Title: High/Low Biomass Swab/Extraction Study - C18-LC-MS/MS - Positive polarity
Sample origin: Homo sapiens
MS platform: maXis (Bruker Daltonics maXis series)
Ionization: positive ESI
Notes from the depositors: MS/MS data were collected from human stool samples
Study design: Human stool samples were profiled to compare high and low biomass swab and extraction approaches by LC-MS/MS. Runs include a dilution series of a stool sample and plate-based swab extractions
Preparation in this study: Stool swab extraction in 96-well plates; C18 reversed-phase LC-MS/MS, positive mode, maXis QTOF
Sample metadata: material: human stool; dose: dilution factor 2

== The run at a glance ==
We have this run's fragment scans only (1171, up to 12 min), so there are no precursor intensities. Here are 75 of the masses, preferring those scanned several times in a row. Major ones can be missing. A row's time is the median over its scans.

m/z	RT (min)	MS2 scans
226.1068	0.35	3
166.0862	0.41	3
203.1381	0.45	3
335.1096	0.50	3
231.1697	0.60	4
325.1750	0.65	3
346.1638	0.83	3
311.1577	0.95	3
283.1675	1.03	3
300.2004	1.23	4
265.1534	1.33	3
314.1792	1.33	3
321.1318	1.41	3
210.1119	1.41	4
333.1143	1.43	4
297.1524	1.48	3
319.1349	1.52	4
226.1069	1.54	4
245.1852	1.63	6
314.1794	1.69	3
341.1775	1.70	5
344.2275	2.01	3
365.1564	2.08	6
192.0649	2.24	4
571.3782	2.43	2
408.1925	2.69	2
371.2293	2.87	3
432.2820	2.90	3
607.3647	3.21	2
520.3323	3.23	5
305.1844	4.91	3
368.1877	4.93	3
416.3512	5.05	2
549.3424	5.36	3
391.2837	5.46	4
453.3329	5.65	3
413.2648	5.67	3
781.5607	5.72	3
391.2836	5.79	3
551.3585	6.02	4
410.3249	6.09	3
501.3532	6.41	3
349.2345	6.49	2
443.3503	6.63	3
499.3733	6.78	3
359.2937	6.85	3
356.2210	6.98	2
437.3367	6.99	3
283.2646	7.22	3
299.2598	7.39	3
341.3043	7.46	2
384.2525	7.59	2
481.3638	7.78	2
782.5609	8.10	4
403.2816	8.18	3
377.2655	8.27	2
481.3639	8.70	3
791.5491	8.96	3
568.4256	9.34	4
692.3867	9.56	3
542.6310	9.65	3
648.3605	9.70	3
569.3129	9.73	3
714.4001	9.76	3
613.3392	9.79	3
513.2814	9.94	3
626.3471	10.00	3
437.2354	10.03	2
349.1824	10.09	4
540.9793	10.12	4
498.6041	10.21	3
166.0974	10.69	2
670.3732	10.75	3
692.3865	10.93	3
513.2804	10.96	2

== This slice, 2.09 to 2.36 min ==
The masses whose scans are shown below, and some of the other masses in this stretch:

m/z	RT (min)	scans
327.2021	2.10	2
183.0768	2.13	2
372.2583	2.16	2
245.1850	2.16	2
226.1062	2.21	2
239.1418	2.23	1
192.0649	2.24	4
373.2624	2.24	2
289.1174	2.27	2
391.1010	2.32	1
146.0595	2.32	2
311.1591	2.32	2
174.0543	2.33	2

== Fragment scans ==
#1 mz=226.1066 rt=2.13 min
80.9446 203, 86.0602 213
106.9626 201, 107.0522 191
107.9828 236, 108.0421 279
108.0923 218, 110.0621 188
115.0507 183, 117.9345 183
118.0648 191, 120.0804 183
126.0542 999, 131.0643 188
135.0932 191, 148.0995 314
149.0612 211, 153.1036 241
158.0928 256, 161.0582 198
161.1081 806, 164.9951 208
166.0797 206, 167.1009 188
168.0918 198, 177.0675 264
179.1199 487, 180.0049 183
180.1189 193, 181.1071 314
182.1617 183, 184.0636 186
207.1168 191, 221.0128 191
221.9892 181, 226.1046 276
Ion formula probably C11H16NO4+. Some main peaks are unassigned, so the spectrum may be mixed.

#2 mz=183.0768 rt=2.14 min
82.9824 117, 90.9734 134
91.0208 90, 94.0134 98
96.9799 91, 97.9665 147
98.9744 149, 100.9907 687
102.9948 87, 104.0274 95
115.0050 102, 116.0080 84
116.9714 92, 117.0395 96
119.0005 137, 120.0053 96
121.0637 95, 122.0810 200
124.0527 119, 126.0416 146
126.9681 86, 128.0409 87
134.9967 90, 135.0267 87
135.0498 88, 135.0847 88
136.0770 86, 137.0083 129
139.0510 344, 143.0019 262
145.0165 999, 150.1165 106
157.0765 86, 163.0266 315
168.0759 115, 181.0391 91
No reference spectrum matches. No formula scored well.

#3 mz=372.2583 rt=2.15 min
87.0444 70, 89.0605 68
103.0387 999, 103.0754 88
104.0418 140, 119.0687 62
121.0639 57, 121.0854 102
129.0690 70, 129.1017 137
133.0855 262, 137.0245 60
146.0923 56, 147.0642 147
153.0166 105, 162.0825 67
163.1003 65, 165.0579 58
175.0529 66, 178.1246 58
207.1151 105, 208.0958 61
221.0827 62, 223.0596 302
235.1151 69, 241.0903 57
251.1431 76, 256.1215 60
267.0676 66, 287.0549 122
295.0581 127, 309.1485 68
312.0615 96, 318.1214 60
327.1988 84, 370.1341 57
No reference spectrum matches. No formula scored well. Low-mass fragments fit 133.0855 C6H13O3+, 129.1017 C6H13N2O+, 129.0690 C10H9+, 121.0854 C5H13O3+, 103.0754 C5H11O2+, 103.0387 C4H7O3+, 87.0444 C4H7O2+. Often a marker: 133.0855 (polyethylene glycol unit); isomers are possible.

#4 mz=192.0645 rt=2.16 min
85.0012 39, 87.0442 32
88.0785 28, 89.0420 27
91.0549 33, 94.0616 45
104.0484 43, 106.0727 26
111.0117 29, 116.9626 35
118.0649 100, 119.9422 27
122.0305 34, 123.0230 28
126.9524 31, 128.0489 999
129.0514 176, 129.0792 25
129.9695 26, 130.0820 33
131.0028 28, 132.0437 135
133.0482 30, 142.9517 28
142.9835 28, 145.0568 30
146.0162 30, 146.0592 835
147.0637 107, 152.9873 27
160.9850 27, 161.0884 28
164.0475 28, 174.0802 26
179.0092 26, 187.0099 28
Likely (2-oxo-2,3-dihydro-1H-indol-3-yl)acetic acid, O=C(O)CC1C(O)=Nc2ccccc21 (C10H9NO3, [M+H]+). Class: Indoles and derivatives.
Peak assignments: m/z 104.0484 C7H6N+ loss of C3H4O3; m/z 118.0649 C8H8N+ loss of C2H2O3; m/z 128.0489 C9H6N+ loss of CH2O2 + H2O; m/z 132.0437 C8H6NO+ loss of C2H4O2; m/z 146.0592 C9H8NO+ loss of CH2O2
Candidates for C10H9NO3 [M+H]+, with the chance of each: (2-oxo-2,3-dihydro-1H-indol-3-yl)acetic acid, O=C(O)CC1C(O)=Nc2ccccc21: 0.84; other: 0.16

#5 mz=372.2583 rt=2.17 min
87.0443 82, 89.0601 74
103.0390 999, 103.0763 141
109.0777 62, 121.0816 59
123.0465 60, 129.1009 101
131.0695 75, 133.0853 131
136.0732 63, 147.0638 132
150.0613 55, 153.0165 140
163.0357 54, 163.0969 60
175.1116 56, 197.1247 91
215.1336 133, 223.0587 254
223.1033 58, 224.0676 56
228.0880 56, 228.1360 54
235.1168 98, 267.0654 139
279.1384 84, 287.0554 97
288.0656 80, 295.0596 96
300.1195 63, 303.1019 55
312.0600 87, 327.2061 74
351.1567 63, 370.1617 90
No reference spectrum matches. No formula scored well. Low-mass fragments fit 133.0853 C6H13O3+, 103.0390 C4H7O3+, 89.0601 C4H9O2+, 87.0443 C4H7O2+.

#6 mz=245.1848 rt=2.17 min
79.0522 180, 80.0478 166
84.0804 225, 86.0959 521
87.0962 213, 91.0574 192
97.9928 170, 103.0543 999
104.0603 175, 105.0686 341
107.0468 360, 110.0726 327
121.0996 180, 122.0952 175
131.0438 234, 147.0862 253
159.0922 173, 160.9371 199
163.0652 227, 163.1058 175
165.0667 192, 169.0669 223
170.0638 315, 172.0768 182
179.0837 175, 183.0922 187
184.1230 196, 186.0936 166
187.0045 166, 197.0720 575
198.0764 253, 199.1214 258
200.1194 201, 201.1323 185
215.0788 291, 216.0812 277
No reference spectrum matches. No formula scored well. Low-mass fragments fit 86.0959 C5H12N+, 84.0804 C5H10N+. Often a marker: 86.0959 (leucine or isoleucine immonium), 84.0804 (lysine or pipecolate immonium); isomers are possible.

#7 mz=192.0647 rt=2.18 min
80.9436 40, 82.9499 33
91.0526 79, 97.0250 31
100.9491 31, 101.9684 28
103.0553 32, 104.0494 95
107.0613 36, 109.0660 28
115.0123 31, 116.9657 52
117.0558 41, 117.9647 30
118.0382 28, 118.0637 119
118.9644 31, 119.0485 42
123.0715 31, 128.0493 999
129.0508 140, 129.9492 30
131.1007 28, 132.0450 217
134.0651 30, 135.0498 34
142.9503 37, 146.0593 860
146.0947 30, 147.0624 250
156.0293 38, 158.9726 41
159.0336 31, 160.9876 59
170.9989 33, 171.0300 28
[M+H]+ of C10H9NO3; best candidate, uncertain: (2-oxo-2,3-dihydro-1H-indol-3-yl)acetic acid, O=C(O)CC1C(O)=Nc2ccccc21. This spectrum alone may not be enough to confirm it.
Peak assignments: m/z 104.0494 C7H6N+ loss of C3H4O3; m/z 118.0637 C8H8N+ loss of C2H2O3; m/z 119.0485 C8H7O+ loss of C2H3NO2; m/z 128.0493 C9H6N+ loss of CH2O2 + H2O; m/z 146.0593 C9H8NO+ loss of CH2O2
Candidates for C10H9NO3 [M+H]+, with the chance of each: (2-oxo-2,3-dihydro-1H-indol-3-yl)acetic acid, O=C(O)CC1C(O)=Nc2ccccc21: 0.52; other: 0.48

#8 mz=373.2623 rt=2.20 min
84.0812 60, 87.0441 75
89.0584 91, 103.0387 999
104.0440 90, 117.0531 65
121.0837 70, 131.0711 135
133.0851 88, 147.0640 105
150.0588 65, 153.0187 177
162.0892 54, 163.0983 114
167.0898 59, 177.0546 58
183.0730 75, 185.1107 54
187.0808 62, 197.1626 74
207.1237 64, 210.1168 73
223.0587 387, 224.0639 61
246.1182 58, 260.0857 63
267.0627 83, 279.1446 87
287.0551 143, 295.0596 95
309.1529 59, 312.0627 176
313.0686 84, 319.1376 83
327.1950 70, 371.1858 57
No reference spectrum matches. No formula scored well. Low-mass fragments fit 103.0387 C4H7O3+, 87.0441 C4H7O2+, 84.0812 C5H10N+.

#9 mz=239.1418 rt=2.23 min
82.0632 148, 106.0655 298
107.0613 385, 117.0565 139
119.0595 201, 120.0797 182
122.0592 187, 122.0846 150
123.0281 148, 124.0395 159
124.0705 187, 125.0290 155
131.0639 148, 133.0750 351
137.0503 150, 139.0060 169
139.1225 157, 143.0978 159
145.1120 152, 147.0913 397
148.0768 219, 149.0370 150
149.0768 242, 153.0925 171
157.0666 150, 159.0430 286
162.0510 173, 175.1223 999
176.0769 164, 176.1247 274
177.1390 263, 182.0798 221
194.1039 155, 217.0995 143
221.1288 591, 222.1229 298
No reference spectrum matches. No formula scored well.

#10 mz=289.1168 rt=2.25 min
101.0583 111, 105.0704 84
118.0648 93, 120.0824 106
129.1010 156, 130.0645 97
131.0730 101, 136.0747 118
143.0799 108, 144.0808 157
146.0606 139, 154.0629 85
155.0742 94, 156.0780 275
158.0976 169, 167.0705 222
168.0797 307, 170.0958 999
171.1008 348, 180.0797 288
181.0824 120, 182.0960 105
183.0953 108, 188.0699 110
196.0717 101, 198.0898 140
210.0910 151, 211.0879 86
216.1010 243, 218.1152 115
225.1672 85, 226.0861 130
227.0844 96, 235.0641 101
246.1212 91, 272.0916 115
C15H17N2O4+; most likely C15H16N2O4 as [M+H]+. No structure assigned.
Peak assignments: m/z 105.0704 C8H9+; m/z 118.0648 C8H8N+; m/z 130.0645 C9H8N+; m/z 131.0730 C9H9N+•; m/z 136.0747 C8H10NO+; m/z 144.0808 C10H10N+; m/z 167.0705 C9H11O3+; m/z 168.0797 C12H10N+; m/z 170.0958 C12H12N+; m/z 180.0797 C13H10N+; m/z 182.0960 C13H12N+; m/z 188.0699 C11H10NO2+; m/z 196.0717 C10H12O4+•; m/z 198.0898 C13H12NO+ loss of C2H5NO3; m/z 210.0910 C14H12NO+ loss of CH5NO3; m/z 216.1010 C13H14NO2+ loss of C2H3NO2; m/z 226.0861 C14H12NO2+ loss of CH5NO2; m/z 272.0916 C15H14NO4+ loss of NH3
Candidates for C15H16N2O4 [M+H]+, with the chance of each: O=C(O)CCC1NC(C(=O)O)Cc2c1[nH]c1ccccc21: 0.49; O=C(O)CCC1(C(=O)O)NCCc2c1[nH]c1ccccc21: 0.09; other: 0.42

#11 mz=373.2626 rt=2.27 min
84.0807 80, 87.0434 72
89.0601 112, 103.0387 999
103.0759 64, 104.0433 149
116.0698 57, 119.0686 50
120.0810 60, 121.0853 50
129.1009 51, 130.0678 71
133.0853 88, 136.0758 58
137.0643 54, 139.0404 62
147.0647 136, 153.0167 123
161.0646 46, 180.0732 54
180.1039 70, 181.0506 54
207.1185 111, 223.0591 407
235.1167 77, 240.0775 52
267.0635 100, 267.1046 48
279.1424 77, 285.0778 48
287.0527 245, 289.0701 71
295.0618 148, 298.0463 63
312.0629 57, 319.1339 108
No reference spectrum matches. No formula scored well. Low-mass fragments fit 147.0647 C6H11O4+, 136.0758 C8H10NO+, 133.0853 C6H13O3+, 120.0810 C8H10N+, 116.0698 C5H10NO2+, 103.0387 C4H7O3+, 89.0601 C4H9O2+, 87.0434 C4H7O2+, 84.0807 C5H10N+.

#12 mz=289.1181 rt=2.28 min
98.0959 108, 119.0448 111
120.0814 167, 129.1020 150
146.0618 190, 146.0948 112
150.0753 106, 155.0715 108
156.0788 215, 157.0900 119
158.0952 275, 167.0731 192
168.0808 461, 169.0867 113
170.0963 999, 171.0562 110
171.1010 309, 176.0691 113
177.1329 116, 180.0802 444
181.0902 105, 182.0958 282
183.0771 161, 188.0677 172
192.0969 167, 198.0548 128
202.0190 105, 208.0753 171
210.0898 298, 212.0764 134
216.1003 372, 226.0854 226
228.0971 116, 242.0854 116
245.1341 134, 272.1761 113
C15H17N2O4+; most likely C15H16N2O4 as [M+H]+. No structure assigned. A better scan would help confirm this.
Peak assignments: m/z 98.0959 C6H12N+; m/z 119.0448 C3H7N2O3+; m/z 150.0753 C5H12NO4+; m/z 155.0715 C11H9N+•; m/z 158.0952 C11H12N+; m/z 167.0731 C12H9N+•; m/z 168.0808 C12H10N+; m/z 170.0963 C12H12N+; m/z 176.0691 C10H10NO2+; m/z 180.0802 C13H10N+; m/z 182.0958 C13H12N+; m/z 198.0548 C12H8NO2+ loss of C3H9NO2; m/z 208.0753 C14H10NO+; m/z 210.0898 C14H12NO+ loss of CH5NO3; m/z 216.1003 C13H14NO2+ loss of C2H3NO2; m/z 226.0854 C14H12NO2+ loss of CH5NO2
Candidates for C15H16N2O4 [M+H]+, with the chance of each: O=C(O)CCC1NC(C(=O)O)Cc2c1[nH]c1ccccc21: 0.44; O=C(O)CCC1(C(=O)O)NCCc2c1[nH]c1ccccc21: 0.08; other: 0.48

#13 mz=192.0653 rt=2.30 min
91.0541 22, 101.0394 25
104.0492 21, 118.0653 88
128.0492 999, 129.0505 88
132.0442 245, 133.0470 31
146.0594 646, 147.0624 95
Putatively (2-oxo-2,3-dihydro-1H-indol-3-yl)acetic acid (C10H9NO3, [M+H]+): c12ccccc1C(CC(=O)O)C(O)=N2 The isomer 2-oxo-1,2,3,4-tetrahydroquinoline-4-carboxylic acid (O=C1CC(C(=O)O)c2ccccc2N1) fits about as well.
Peak assignments: m/z 91.0541 C7H7+; m/z 104.0492 C7H6N+ loss of C3H4O3; m/z 118.0653 C8H8N+ loss of C2H2O3; m/z 128.0492 C9H6N+ loss of CH2O2 + H2O; m/z 132.0442 C8H6NO+ loss of C2H4O2; m/z 146.0594 C9H8NO+ loss of CH2O2

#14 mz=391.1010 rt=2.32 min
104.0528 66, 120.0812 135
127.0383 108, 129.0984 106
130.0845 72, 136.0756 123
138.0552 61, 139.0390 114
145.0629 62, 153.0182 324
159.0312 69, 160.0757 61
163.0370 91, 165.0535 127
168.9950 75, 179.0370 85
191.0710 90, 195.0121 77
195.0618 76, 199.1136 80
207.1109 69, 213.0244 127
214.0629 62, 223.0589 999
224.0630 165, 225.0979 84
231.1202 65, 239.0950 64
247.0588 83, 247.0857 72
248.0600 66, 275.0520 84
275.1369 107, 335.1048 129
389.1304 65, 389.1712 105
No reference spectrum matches. No formula scored well. Low-mass fragments fit 139.0390 C7H7O3+, 138.0552 C7H8NO2+, 136.0756 C8H10NO+, 127.0383 C6H7O3+.

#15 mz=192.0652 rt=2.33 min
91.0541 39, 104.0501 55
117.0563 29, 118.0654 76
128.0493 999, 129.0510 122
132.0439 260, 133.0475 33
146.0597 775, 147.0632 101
C10H9NO3, seen as [M+H]+. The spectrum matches (2-oxo-2,3-dihydro-1H-indol-3-yl)acetic acid, N1=C(O)C(CC(=O)O)c2ccccc21 (MSI level 2).
Peak assignments: m/z 91.0541 C7H7+ benzyl/tropylium; m/z 118.0654 C8H8N+ loss of C2H2O3; m/z 128.0493 C9H6N+ loss of CH2O2 + H2O; m/z 132.0439 C8H6NO+ loss of C2H4O2; m/z 146.0597 C9H8NO+ loss of CH2O2

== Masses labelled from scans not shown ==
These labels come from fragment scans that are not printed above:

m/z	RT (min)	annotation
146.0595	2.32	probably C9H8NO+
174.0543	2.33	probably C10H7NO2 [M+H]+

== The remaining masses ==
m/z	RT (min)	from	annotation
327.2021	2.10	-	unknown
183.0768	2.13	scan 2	unknown
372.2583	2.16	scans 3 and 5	unknown
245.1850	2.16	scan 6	unknown
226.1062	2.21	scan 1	tentatively C11H16NO4+ (the spectrum may be mixed)
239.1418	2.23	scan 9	unknown
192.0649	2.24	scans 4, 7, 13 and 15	likely (2-oxo-2,3-dihydro-1H-indol-3-yl)acetic acid, C10H9NO3 [M+H]+
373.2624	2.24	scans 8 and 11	unknown
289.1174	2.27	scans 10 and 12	probably C15H16N2O4 [M+H]+
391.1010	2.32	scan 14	unknown
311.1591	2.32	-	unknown